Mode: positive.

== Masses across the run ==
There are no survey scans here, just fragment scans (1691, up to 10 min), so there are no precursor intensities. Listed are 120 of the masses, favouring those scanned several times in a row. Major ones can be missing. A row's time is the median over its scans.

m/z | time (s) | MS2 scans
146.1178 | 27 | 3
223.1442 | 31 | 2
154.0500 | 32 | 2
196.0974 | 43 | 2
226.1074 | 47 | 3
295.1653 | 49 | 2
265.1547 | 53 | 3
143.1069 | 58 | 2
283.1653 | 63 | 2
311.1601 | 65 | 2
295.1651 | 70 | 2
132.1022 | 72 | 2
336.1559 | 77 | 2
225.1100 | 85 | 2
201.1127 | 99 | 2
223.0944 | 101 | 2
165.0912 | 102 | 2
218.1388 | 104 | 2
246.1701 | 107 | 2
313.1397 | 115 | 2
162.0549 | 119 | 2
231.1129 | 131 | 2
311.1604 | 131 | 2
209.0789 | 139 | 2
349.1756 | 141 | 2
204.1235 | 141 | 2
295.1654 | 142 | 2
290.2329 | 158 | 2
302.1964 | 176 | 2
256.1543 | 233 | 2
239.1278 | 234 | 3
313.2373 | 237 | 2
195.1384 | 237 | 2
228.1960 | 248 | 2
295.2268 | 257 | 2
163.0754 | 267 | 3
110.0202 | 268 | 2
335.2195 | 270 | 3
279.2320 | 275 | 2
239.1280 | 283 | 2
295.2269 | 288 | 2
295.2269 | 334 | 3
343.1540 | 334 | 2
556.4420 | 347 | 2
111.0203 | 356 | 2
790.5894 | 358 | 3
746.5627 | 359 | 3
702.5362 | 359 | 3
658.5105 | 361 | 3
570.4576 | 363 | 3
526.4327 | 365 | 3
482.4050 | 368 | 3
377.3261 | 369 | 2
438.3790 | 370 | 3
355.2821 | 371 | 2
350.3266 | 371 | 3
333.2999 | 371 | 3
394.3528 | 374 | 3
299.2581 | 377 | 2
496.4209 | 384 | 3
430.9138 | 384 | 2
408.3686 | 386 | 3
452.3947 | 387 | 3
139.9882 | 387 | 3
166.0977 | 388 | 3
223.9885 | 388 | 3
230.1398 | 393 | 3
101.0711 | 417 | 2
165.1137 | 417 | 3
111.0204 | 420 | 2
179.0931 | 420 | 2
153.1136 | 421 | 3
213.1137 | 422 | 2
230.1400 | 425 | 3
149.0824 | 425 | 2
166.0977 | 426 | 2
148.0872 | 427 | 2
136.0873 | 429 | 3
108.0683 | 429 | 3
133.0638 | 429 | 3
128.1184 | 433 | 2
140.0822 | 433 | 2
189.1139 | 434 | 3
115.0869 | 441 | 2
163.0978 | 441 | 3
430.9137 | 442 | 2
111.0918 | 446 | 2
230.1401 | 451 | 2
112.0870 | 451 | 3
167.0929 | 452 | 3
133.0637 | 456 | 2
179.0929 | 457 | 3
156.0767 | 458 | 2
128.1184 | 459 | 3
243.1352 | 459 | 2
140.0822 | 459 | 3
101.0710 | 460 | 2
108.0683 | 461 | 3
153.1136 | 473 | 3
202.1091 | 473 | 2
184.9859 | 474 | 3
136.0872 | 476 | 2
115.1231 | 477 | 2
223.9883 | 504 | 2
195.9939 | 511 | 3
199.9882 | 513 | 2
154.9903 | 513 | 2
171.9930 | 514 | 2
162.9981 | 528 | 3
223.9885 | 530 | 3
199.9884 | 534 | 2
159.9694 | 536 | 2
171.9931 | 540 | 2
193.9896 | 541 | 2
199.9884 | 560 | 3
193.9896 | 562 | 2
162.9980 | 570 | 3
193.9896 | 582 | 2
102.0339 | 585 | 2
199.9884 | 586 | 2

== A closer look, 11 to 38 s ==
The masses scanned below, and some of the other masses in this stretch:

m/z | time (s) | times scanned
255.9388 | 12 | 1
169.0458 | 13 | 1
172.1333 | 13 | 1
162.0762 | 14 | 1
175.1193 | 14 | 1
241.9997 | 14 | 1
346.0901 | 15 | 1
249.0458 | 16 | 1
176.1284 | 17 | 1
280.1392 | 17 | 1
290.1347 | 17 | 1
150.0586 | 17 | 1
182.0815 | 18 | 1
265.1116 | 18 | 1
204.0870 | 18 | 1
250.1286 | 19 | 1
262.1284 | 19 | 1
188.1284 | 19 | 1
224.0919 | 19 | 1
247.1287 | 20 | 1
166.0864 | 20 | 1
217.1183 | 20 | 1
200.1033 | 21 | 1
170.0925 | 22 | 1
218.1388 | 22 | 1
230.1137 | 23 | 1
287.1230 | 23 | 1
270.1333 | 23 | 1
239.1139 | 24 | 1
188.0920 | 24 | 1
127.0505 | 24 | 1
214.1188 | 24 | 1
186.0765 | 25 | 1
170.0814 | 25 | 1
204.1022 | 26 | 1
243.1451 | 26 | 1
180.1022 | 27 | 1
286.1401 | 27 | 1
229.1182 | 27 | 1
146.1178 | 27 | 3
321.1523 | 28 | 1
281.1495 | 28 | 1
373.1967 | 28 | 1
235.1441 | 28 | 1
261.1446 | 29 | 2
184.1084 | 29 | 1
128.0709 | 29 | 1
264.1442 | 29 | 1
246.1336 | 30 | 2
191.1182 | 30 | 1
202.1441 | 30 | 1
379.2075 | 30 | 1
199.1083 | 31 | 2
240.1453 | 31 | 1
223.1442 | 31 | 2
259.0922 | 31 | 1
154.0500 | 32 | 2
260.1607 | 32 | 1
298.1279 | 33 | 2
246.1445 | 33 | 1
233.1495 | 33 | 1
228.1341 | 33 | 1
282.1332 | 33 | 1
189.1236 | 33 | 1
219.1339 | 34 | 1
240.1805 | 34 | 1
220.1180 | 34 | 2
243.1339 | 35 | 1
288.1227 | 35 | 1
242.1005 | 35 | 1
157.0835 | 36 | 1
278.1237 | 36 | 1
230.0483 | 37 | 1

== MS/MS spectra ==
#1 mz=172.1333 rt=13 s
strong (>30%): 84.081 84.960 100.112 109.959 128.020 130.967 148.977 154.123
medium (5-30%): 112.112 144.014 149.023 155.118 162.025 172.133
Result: Likely formula C9H17NO2 ([M+H]+, ion C9H18NO2+). Some main peaks are unassigned, so the spectrum may be mixed.

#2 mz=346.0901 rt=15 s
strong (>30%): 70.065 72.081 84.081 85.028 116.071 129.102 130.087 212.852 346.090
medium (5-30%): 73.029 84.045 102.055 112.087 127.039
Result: By mass alone: 130.087 C6H12NO2+, 129.102 C6H13N2O+, 127.039 C6H7O3+, 116.071 C5H10NO2+, 112.087 C5H10N3+, 102.055 C4H8NO2+, 85.028 C4H5O2+, 84.081 C5H10N+, 84.045 C4H6NO+, 73.029 C3H5O2+, 72.081 C4H10N+, 70.065 C4H8N+. Commonly read as 84.081 (lysine or pipecolate immonium), 84.045 (glutamate or glutamine fragment), 70.065 (proline immonium), though other structures fit.

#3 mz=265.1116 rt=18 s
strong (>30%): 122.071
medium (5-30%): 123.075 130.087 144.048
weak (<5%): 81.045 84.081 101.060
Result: Ion formula C12H17N4OS+; adduct and structure open. (p = 1.00). Class: Diazines.
Annotated peaks:
144.048 = C6H10NOS+
122.071 = C6H8N3+

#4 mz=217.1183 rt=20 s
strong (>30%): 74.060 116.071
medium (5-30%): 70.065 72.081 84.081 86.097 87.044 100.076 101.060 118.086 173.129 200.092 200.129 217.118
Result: Level 3: C9H16N2O4 | [M+H]+ | H-thr-pro-oh or isomer | CC(O)C(N)C(=O)N1CCCC1C(=O)O.
Annotated peaks:
217.118 = C9H17N2O4+ (precursor)
116.071 = C5H10NO2+
100.076 = C5H10NO+
86.097 = C5H12N+
84.081 = C5H10N+
74.060 = C3H8NO+
72.081 = C4H10N+
70.065 = C4H8N+

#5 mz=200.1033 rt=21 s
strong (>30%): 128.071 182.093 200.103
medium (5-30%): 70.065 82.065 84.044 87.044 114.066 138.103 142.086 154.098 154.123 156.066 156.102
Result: Best ion formula, uncertain: C8H14N3O3+. (p = 0.90).
Annotated peaks:
200.103 = C8H14N3O3+ (precursor)
182.093 = C8H12N3O2+ (H2O lost)
156.066 = C7H10NO3+ (CH4N2 lost)
154.098 = C7H12N3O+ (CH2O2 lost)
142.086 = C7H12NO2+ (CH2N2O lost)
138.103 = C7H12N3+ (CH2O3 lost)
128.071 = C6H10NO2+ (C2H4N2O lost)
114.066 = C4H8N3O+ (C4H6O2 lost)
87.044 = C4H7O2+
84.044 = C4H6NO+
82.065 = C5H8N+
70.065 = C4H8N+

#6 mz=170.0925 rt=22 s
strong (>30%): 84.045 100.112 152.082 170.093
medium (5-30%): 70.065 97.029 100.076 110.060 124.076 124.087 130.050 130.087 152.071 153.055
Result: Likely formula C7H11N3O2 ([M+H]+, ion C7H12N3O2+). (p = 0.92).
Annotated peaks:
170.093 = C7H12N3O2+ (precursor)
152.082 = C7H10N3O+ (H2O lost)
130.087 = C6H12NO2+ (CN2 lost)
124.087 = C6H10N3+ (CH2O2 lost)
110.060 = C6H8NO+ (CH4N2O lost)
100.076 = C5H10NO+ (C2H2N2O lost)
97.029 = C5H5O2+ (C2H7N3 lost)
84.045 = C4H6NO+ (C3H6N2O lost)
70.065 = C4H8N+
Ranked candidates for C7H11N3O2 [M+H]+:
0.26 4-(1H-imidazol-2-ylamino)butanoic acid, O=C(O)CCCNc1ncc[nH]1
0.74 other

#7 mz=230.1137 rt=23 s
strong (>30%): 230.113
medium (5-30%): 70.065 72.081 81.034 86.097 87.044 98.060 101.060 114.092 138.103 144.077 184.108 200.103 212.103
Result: Likely formula C9H15N3O4 ([M+H]+, ion C9H16N3O4+). (p = 0.83).
Annotated peaks:
230.113 = C9H16N3O4+ (precursor)
212.103 = C9H14N3O3+ (H2O lost)
200.103 = C8H14N3O3+ (CH2O lost)
184.108 = C8H14N3O2+ (CH2O2 lost)
144.077 = C5H10N3O2+ (C4H6O2 lost)
138.103 = C7H12N3+ (C2H4O4 lost)
114.092 = C6H12NO+
101.060 = C5H9O2+
98.060 = C5H8NO+
87.044 = C4H7O2+
86.097 = C5H12N+
81.034 = C5H5O+
72.081 = C4H10N+
70.065 = C4H8N+

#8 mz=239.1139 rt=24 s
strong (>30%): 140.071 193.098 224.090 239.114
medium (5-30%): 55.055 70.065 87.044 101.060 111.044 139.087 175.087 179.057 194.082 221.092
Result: Best ion formula, uncertain: C10H15N4O3+. The call may need more than this one scan. (p = 0.77).
Annotated peaks:
239.114 = C10H15N4O3+ (precursor)
224.090 = C9H12N4O3+•
179.057 = C7H7N4O2+ (C3H8O lost)
140.071 = C7H10NO2+ (C3H5N3O lost)
139.087 = C7H11N2O+
111.044 = C6H7O2+
101.060 = C5H9O2+
87.044 = C4H7O2+
70.065 = C4H8N+
55.055 = C4H7+

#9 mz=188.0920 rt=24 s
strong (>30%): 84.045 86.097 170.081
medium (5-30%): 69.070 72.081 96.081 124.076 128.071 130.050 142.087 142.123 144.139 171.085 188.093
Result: Ion formula C8H14NO4+; adduct and structure open. (p = 0.98). Class: Carboxylic acids and derivatives.
Annotated peaks:
188.093 = C8H14NO4+ (precursor)
170.081 = C8H12NO3+ (H2O lost)
142.087 = C7H12NO2+ (CH2O2 lost)
130.050 = C5H8NO3+ (C3H6O lost)
128.071 = C6H10NO2+ (C2H4O2 lost)
124.076 = C7H10NO+ (CH2O2 + H2O lost)
96.081 = C6H10N+ (C2H4O4 lost)
86.097 = C5H12N+
84.045 = C4H6NO+
72.081 = C4H10N+
69.070 = C5H9+

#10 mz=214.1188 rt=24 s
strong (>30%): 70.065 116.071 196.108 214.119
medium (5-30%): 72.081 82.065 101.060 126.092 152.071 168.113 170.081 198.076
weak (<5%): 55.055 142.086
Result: Likely formula C9H15N3O3 ([M+H]+, ion C9H16N3O3+). (p = 0.89).
Annotated peaks:
214.119 = C9H16N3O3+ (precursor)
196.108 = C9H14N3O2+ (H2O lost)
170.081 = C8H12NO3+ (CH4N2 lost)
168.113 = C8H14N3O+ (CH2O2 lost)
152.071 = C8H10NO2+ (CH6N2O lost)
142.086 = C7H12NO2+ (C2H4N2O lost)
126.092 = C7H12NO+ (C2H4N2O2 lost)
116.071 = C5H10NO2+ (C4H6N2O lost)
101.060 = C5H9O2+
82.065 = C5H8N+
72.081 = C4H10N+
70.065 = C4H8N+
55.055 = C4H7+
Ranked candidates for C9H15N3O3 [M+H]+:
0.10 CC(C)C(NC(=O)C=CC(=N)N)C(=O)O (in silico)
0.90 other

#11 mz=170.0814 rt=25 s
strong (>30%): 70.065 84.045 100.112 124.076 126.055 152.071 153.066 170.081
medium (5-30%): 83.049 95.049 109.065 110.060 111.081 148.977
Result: Ion formula C8H12NO3+; adduct and structure open. (p = 0.99).
Annotated peaks:
170.081 = C8H12NO3+ (precursor)
152.071 = C8H10NO2+ (H2O lost)
126.055 = C6H8NO2+ (C2H4O lost)
124.076 = C7H10NO+ (CH2O2 lost)
111.081 = C7H11O+ (CHNO2 lost)
110.060 = C6H8NO+ (C2H4O2 lost)
109.065 = C7H9O+ (CH3NO2 lost)
95.049 = C6H7O+ (C2H5NO2 lost)
84.045 = C4H6NO+ (C4H6O2 lost)
83.049 = C5H7O+ (C3H5NO2 lost)
70.065 = C4H8N+

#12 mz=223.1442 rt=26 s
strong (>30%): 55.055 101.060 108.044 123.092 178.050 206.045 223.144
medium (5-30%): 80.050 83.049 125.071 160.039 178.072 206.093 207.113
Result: Best ion formula, uncertain: C12H19N2O2+. (p = 0.77).
Annotated peaks:
223.144 = C12H19N2O2+ (precursor)
207.113 = C11H15N2O2+ (CH4 lost)
125.071 = C6H9N2O+ (C6H10O lost)
123.092 = C7H11N2+
108.044 = C6H6NO+
101.060 = C5H9O2+
83.049 = C5H7O+
80.050 = C5H6N+
55.055 = C4H7+

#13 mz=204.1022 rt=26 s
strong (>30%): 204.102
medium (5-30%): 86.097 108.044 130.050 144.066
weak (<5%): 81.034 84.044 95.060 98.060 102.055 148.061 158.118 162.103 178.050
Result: Ion formula C12H14NO2+; adduct and structure open. This ion alone may not settle the call.

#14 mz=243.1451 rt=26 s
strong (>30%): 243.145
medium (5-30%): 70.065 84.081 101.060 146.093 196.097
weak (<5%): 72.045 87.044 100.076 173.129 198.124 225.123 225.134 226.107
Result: Likely formula C10H18N4O3 ([M+H]+, ion C10H19N4O3+). (p = 0.72).
Annotated peaks:
243.145 = C10H19N4O3+ (precursor)
225.134 = C10H17N4O2+ (H2O lost)
198.124 = C9H16N3O2+ (CH3NO lost)
173.129 = C8H17N2O2+ (C2H2N2O lost)
146.093 = C5H12N3O2+ (C5H7NO lost)
101.060 = C5H9O2+
100.076 = C5H10NO+
87.044 = C4H7O2+
84.081 = C5H10N+
72.045 = C3H6NO+
70.065 = C4H8N+

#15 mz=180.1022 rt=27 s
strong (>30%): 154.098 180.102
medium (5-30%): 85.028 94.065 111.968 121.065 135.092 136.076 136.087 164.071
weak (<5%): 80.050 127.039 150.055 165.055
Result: Ion formula C10H14NO2+; adduct and structure open.

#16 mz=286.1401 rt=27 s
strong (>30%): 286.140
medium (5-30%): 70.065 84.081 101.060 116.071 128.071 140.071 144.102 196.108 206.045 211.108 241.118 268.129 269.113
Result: Ion formula C12H20N3O5+; adduct and structure open. (p = 0.98).
Annotated peaks:
286.140 = C12H20N3O5+ (precursor)
269.113 = C12H17N2O5+ (NH3 lost)
268.129 = C12H18N3O4+ (H2O lost)
241.118 = C11H17N2O4+ (CH3NO lost)
211.108 = C10H15N2O3+ (C2H5NO2 lost)
196.108 = C9H14N3O2+ (C3H6O3 lost)
144.102 = C7H14NO2+
140.071 = C7H10NO2+
128.071 = C6H10NO2+
116.071 = C5H10NO2+
101.060 = C5H9O2+
84.081 = C5H10N+
70.065 = C4H8N+

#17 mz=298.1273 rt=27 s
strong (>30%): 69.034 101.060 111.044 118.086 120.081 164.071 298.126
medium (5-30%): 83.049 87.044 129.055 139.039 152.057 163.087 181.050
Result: Best ion formula, uncertain: C12H21NNaO6+. This ion alone may not settle the call. (p = 0.78).
Annotated peaks:
298.126 = C12H21NNaO6+ (precursor)
181.050 = C9H9O4+
164.071 = C9H10NO2+
139.039 = C7H7O3+
129.055 = C6H9O3+
120.081 = C8H10N+
118.086 = C5H12NO2+
111.044 = C6H7O2+
101.060 = C5H9O2+
87.044 = C4H7O2+
83.049 = C5H7O+
69.034 = C4H5O+

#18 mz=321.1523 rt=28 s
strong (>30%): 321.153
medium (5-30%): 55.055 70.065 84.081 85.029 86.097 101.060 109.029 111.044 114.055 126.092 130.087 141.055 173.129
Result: By mass alone: 173.129 C8H17N2O2+, 141.055 C7H9O3+, 130.087 C6H12NO2+, 126.092 C7H12NO+, 114.055 C5H8NO2+, 111.044 C6H7O2+, 109.029 C6H5O2+, 101.060 C5H9O2+, 86.097 C5H12N+, 85.029 C4H5O2+, 84.081 C5H10N+, 70.065 C4H8N+, 55.055 C4H7+. Commonly read as 86.097 (leucine or isoleucine immonium), 84.081 (lysine or pipecolate immonium), 70.065 (proline immonium), though other structures fit.

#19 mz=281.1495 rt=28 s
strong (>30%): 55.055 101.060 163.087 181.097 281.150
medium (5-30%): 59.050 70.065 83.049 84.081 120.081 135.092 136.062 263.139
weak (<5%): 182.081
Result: Ion formula C14H21N2O4+; adduct and structure open. This ion alone may not settle the call. (p = 0.91).
Annotated peaks:
281.150 = C14H21N2O4+ (precursor)
263.139 = C14H19N2O3+ (H2O lost)
182.081 = C9H12NO3+ (C5H9NO lost)
181.097 = C9H13N2O2+
163.087 = C9H11N2O+
135.092 = C8H11N2+
120.081 = C8H10N+
101.060 = C5H9O2+
84.081 = C5H10N+
83.049 = C5H7O+
70.065 = C4H8N+
59.050 = C3H7O+
55.055 = C4H7+

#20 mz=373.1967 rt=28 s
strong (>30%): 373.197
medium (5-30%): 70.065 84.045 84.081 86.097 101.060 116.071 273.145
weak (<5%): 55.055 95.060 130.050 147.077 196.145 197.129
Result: Best ion formula, uncertain: C17H29N2O7+. This ion alone may not settle the call. (p = 0.62).
Annotated peaks:
373.197 = C17H29N2O7+ (precursor)
273.145 = C12H21N2O5+
197.129 = C10H17N2O2+
147.077 = C5H11N2O3+
130.050 = C5H8NO3+
116.071 = C5H10NO2+
101.060 = C5H9O2+
95.060 = C5H7N2+
86.097 = C5H12N+
84.081 = C5H10N+
84.045 = C4H6NO+
70.065 = C4H8N+
55.055 = C4H7+

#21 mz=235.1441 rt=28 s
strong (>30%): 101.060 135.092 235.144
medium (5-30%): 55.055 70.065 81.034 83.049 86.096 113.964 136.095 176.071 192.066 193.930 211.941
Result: Best ion formula, uncertain: C13H19N2O2+. This ion alone may not settle the call. (p = 0.90).
Annotated peaks:
235.144 = C13H19N2O2+ (precursor)
176.071 = C10H10NO2+ (C3H9N lost)
135.092 = C8H11N2+
101.060 = C5H9O2+
86.096 = C5H12N+
83.049 = C5H7O+
81.034 = C5H5O+
70.065 = C4H8N+
55.055 = C4H7+

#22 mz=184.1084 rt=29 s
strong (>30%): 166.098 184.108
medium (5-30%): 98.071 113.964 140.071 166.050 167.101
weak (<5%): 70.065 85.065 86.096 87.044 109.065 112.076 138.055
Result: Best ion formula, uncertain: C8H14N3O2+. (p = 0.63).
Annotated peaks:
184.108 = C8H14N3O2+ (precursor)
166.098 = C8H12N3O+ (H2O lost)
140.071 = C7H10NO2+ (CH4N2 lost)
138.055 = C7H8NO2+ (CH6N2 lost)
112.076 = C6H10NO+ (C2H4N2O lost)
109.065 = C7H9O+ (CH5N3O lost)
98.071 = C4H8N3+ (C4H6O2 lost)
87.044 = C4H7O2+ (C4H7N3 lost)
70.065 = C4H8N+

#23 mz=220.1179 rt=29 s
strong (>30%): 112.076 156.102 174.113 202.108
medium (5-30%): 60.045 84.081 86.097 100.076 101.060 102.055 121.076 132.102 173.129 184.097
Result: Likely formula C9H17NO5 ([M+H]+, ion C9H18NO5+). (p = 0.96).
Annotated peaks:
202.108 = C9H16NO4+ (H2O lost)
184.097 = C9H14NO3+ (2 H2O lost)
174.113 = C8H16NO3+ (CH2O2 lost)
156.102 = C8H14NO2+ (CH2O2 + H2O lost)
132.102 = C6H14NO2+ (C3H4O3 lost)
112.076 = C6H10NO+
102.055 = C4H8NO2+
101.060 = C5H9O2+
100.076 = C5H10NO+
86.097 = C5H12N+
84.081 = C5H10N+
60.045 = C2H6NO+

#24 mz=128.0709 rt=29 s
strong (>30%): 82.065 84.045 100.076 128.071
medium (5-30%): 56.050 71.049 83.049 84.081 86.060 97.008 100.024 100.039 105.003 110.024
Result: Ion formula C6H10NO2+; adduct and structure open. (p = 1.00).
Annotated peaks:
128.071 = C6H10NO2+ (precursor)
100.076 = C5H10NO+ (CO lost)
100.039 = C4H6NO2+ (C2H4 lost)
86.060 = C4H8NO+ (C2H2O lost)
84.081 = C5H10N+ (CO2 lost)
84.045 = C4H6NO+ (C2H4O lost)
83.049 = C5H7O+ (CH3NO lost)
82.065 = C5H8N+ (CH2O2 lost)
71.049 = C4H7O+ (C2H3NO lost)
56.050 = C3H6N+ (C3H4O2 lost)

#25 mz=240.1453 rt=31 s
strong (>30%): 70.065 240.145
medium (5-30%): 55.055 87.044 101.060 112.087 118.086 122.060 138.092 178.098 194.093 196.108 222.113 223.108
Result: By mass alone: 118.086 C5H12NO2+, 112.087 C5H10N3+.

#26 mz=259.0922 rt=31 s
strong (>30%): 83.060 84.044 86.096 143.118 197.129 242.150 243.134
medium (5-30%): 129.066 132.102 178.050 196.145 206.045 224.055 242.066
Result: Best ion formula, uncertain: C10H15N2O6+.

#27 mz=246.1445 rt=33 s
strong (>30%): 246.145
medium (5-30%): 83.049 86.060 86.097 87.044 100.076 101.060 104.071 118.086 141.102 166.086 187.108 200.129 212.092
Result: Likely formula C10H19N3O4 ([M+H]+, ion C10H20N3O4+). (p = 0.98). Class: Carboxylic acids and derivatives.
Annotated peaks:
246.145 = C10H20N3O4+ (precursor)
187.108 = C8H15N2O3+ (C2H5NO lost)
166.086 = C9H12NO2+
141.102 = C7H13N2O+
118.086 = C5H12NO2+
104.071 = C4H10NO2+
101.060 = C5H9O2+
100.076 = C5H10NO+
87.044 = C4H7O2+
86.097 = C5H12N+
86.060 = C4H8NO+
83.049 = C5H7O+
Ranked candidates for C10H19N3O4 [M+H]+:
0.06 Asparaginyl-Isoleucine, CCC(C)C(NC(=O)C(N)CC(N)=O)C(=O)O
0.05 Asn-Leu, CC(C)CC(NC(=O)C(N)CC(N)=O)C(=O)O
0.89 other

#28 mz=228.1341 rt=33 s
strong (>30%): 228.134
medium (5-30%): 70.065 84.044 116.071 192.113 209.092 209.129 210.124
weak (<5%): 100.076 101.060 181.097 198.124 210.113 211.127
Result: Ion formula C10H18N3O3+; adduct and structure open. (p = 0.91).
Annotated peaks:
228.134 = C10H18N3O3+ (precursor)
210.124 = C10H16N3O2+ (H2O lost)
198.124 = C9H16N3O2+ (CH2O lost)
192.113 = C10H14N3O+ (2 H2O lost)
181.097 = C9H13N2O2+ (CH5NO lost)
116.071 = C5H10NO2+
101.060 = C5H9O2+
100.076 = C5H10NO+
84.044 = C4H6NO+
70.065 = C4H8N+
Ranked candidates for C10H17N3O3 [M+H]+:
0.17 CC(O)CNC(Cc1cncn1C)C(=O)O
0.08 CC(CO)NC(Cc1cncn1C)C(=O)O
0.75 other

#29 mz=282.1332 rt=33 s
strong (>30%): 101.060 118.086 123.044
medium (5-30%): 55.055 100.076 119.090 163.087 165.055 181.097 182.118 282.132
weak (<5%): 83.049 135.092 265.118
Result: Best ion formula, uncertain: C14H20NO5+. (p = 0.68).
Annotated peaks:
282.132 = C14H20NO5+ (precursor)
182.118 = C10H16NO2+
165.055 = C9H9O3+
123.044 = C7H7O2+
118.086 = C5H12NO2+
101.060 = C5H9O2+
100.076 = C5H10NO+
55.055 = C4H7+
Ranked candidates for C14H19NO5 [M+H]+:
0.11 CC(C)C(NC(=O)CCc1ccc(O)c(O)c1)C(=O)O (in silico)
0.89 other

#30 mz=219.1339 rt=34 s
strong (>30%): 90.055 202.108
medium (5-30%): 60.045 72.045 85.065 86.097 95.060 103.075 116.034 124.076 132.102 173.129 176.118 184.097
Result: Likely formula C9H18N2O4 ([M+H]+, ion C9H19N2O4+). (p = 0.95). Class: Carboxylic acids and derivatives.
Annotated peaks:
202.108 = C9H16NO4+ (NH3 lost)
184.097 = C9H14NO3+ (H2O + NH3 lost)
173.129 = C8H17N2O2+ (CH2O2 lost)
132.102 = C6H14NO2+ (C3H5NO2 lost)
124.076 = C7H10NO+
116.034 = C4H6NO3+
103.075 = C5H11O2+
95.060 = C5H7N2+
90.055 = C3H8NO2+
86.097 = C5H12N+
85.065 = C5H9O+
72.045 = C3H6NO+
60.045 = C2H6NO+
Ranked candidates for C9H18N2O4 [M+H]+:
0.47 Pantothenamide, CC(C)(CO)C(O)C(=O)NCCC(N)=O
0.04 CC(C)(CN)C(O)C(=O)NCCC(=O)O
0.49 other

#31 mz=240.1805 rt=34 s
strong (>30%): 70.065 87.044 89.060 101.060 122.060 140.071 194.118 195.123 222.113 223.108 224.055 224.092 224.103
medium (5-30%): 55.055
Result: Ion formula C10H26NO5+; adduct and structure open. This scan alone may not settle the call.

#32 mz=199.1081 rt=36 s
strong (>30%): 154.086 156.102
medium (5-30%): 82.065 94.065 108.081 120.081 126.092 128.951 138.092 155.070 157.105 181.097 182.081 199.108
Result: Best ion formula, uncertain: C9H15N2O3+. (p = 0.81).
Annotated peaks:
199.108 = C9H15N2O3+ (precursor)
182.081 = C9H12NO3+ (NH3 lost)
181.097 = C9H13N2O2+ (H2O lost)
156.102 = C8H14NO2+ (HNCO lost)
155.070 = C8H11O3+ (CH4N2 lost)
154.086 = C8H12NO2+ (CH3NO lost)
138.092 = C8H12NO+ (CH3NO2 lost)
126.092 = C7H12NO+ (C2H3NO2 lost)
120.081 = C8H10N+ (CH5NO3 lost)
108.081 = C7H10N+ (C2H5NO3 lost)
94.065 = C6H8N+
82.065 = C5H8N+

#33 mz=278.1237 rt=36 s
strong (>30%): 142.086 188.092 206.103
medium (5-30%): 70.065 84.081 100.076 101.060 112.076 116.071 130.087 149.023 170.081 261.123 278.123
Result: Likely formula C11H19NO7 ([M+H]+, ion C11H20NO7+). (p = 0.97).
Annotated peaks:
278.123 = C11H20NO7+ (precursor)
206.103 = C8H16NO5+ (C3H4O2 lost)
188.092 = C8H14NO4+ (C3H6O3 lost)
170.081 = C8H12NO3+
149.023 = C8H5O3+
142.086 = C7H12NO2+
130.087 = C6H12NO2+
116.071 = C5H10NO2+
112.076 = C6H10NO+
101.060 = C5H9O2+
100.076 = C5H10NO+
84.081 = C5H10N+
70.065 = C4H8N+

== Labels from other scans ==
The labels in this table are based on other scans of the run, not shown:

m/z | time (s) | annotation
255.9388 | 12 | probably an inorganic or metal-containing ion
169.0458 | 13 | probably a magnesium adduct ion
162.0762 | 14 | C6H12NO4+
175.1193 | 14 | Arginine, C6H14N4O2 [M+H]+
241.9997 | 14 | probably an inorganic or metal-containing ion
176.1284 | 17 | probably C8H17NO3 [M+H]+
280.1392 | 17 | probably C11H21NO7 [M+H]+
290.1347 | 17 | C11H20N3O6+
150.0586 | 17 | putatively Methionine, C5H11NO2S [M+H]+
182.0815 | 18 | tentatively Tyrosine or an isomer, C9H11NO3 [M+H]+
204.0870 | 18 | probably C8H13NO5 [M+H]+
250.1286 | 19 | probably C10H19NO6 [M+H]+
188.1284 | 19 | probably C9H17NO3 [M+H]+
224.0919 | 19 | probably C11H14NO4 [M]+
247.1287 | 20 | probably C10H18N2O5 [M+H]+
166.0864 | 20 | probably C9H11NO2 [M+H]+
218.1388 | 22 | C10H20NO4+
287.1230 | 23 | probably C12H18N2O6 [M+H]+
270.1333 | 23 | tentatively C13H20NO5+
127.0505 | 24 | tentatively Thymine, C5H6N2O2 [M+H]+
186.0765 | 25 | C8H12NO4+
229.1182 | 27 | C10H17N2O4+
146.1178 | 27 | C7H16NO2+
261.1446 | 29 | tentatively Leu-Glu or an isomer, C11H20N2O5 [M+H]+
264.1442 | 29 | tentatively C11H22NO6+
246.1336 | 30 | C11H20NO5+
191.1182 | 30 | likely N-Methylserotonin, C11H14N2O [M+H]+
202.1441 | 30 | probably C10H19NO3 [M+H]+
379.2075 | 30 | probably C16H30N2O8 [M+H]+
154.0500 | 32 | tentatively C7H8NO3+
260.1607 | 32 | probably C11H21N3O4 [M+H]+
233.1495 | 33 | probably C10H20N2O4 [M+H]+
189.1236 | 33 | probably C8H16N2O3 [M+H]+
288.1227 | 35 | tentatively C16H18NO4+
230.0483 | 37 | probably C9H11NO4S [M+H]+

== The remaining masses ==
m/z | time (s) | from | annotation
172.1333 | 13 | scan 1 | probably C9H17NO2 [M+H]+ (the spectrum may be mixed)
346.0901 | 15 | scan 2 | unassigned
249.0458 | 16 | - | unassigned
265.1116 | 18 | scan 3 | C12H17N4OS+
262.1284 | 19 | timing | probably [M+H-H2O]+ of the molecule that gives 280.1392 (C11H21NO7)
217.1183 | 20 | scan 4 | tentatively H-thr-pro-oh or an isomer, C9H16N2O4 [M+H]+
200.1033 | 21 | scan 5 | tentatively C8H14N3O3+
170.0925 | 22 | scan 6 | probably C7H11N3O2 [M+H]+
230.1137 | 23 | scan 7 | probably C9H15N3O4 [M+H]+
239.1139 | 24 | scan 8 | tentatively C10H15N4O3+
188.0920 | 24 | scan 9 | C8H14NO4+
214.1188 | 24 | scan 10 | probably C9H15N3O3 [M+H]+
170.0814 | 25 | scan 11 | C8H12NO3+
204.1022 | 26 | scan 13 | probably C12H14NO2+
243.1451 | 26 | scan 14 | probably C10H18N4O3 [M+H]+
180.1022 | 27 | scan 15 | probably C10H14NO2+
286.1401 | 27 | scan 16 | C12H20N3O5+
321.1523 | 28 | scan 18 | unassigned
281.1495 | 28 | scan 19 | probably C14H21N2O4+
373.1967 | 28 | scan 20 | tentatively C17H29N2O7+
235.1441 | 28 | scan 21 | tentatively C13H19N2O2+
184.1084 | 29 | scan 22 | tentatively C8H14N3O2+
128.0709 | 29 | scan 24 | C6H10NO2+
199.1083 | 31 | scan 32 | tentatively C9H15N2O3+
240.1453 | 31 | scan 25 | unassigned
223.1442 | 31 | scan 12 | tentatively C12H19N2O2+
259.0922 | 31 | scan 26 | tentatively C10H15N2O6+
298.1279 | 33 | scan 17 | tentatively C12H21NNaO6+
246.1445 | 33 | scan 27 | probably C10H19N3O4 [M+H]+
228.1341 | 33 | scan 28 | C10H18N3O3+
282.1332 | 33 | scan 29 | tentatively C14H20NO5+
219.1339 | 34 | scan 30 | probably C9H18N2O4 [M+H]+
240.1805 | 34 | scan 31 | probably C10H26NO5+
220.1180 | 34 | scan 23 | probably C9H17NO5 [M+H]+
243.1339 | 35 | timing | probably [M+H-NH3]+ of the molecule that gives 260.1607 (C11H21N3O4)
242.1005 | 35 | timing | probably [M+Na]+ of the molecule that gives 220.1180 (C9H17NO5)
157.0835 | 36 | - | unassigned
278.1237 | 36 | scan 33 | probably C11H19NO7 [M+H]+

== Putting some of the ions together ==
- At 17 s, 2 masses probably come from one molecule, C11H21NO7: 280.1392 [M+H]+ and 262.1284 [M+H-H2O]+.
- At 32 s, 2 masses probably come from one molecule, C11H21N3O4: 260.1607 [M+H]+ and 243.1339 [M+H-NH3]+.
- At 34 s, 2 masses probably come from one molecule, C9H17NO5: 220.1180 [M+H]+ and 242.1005 [M+Na]+.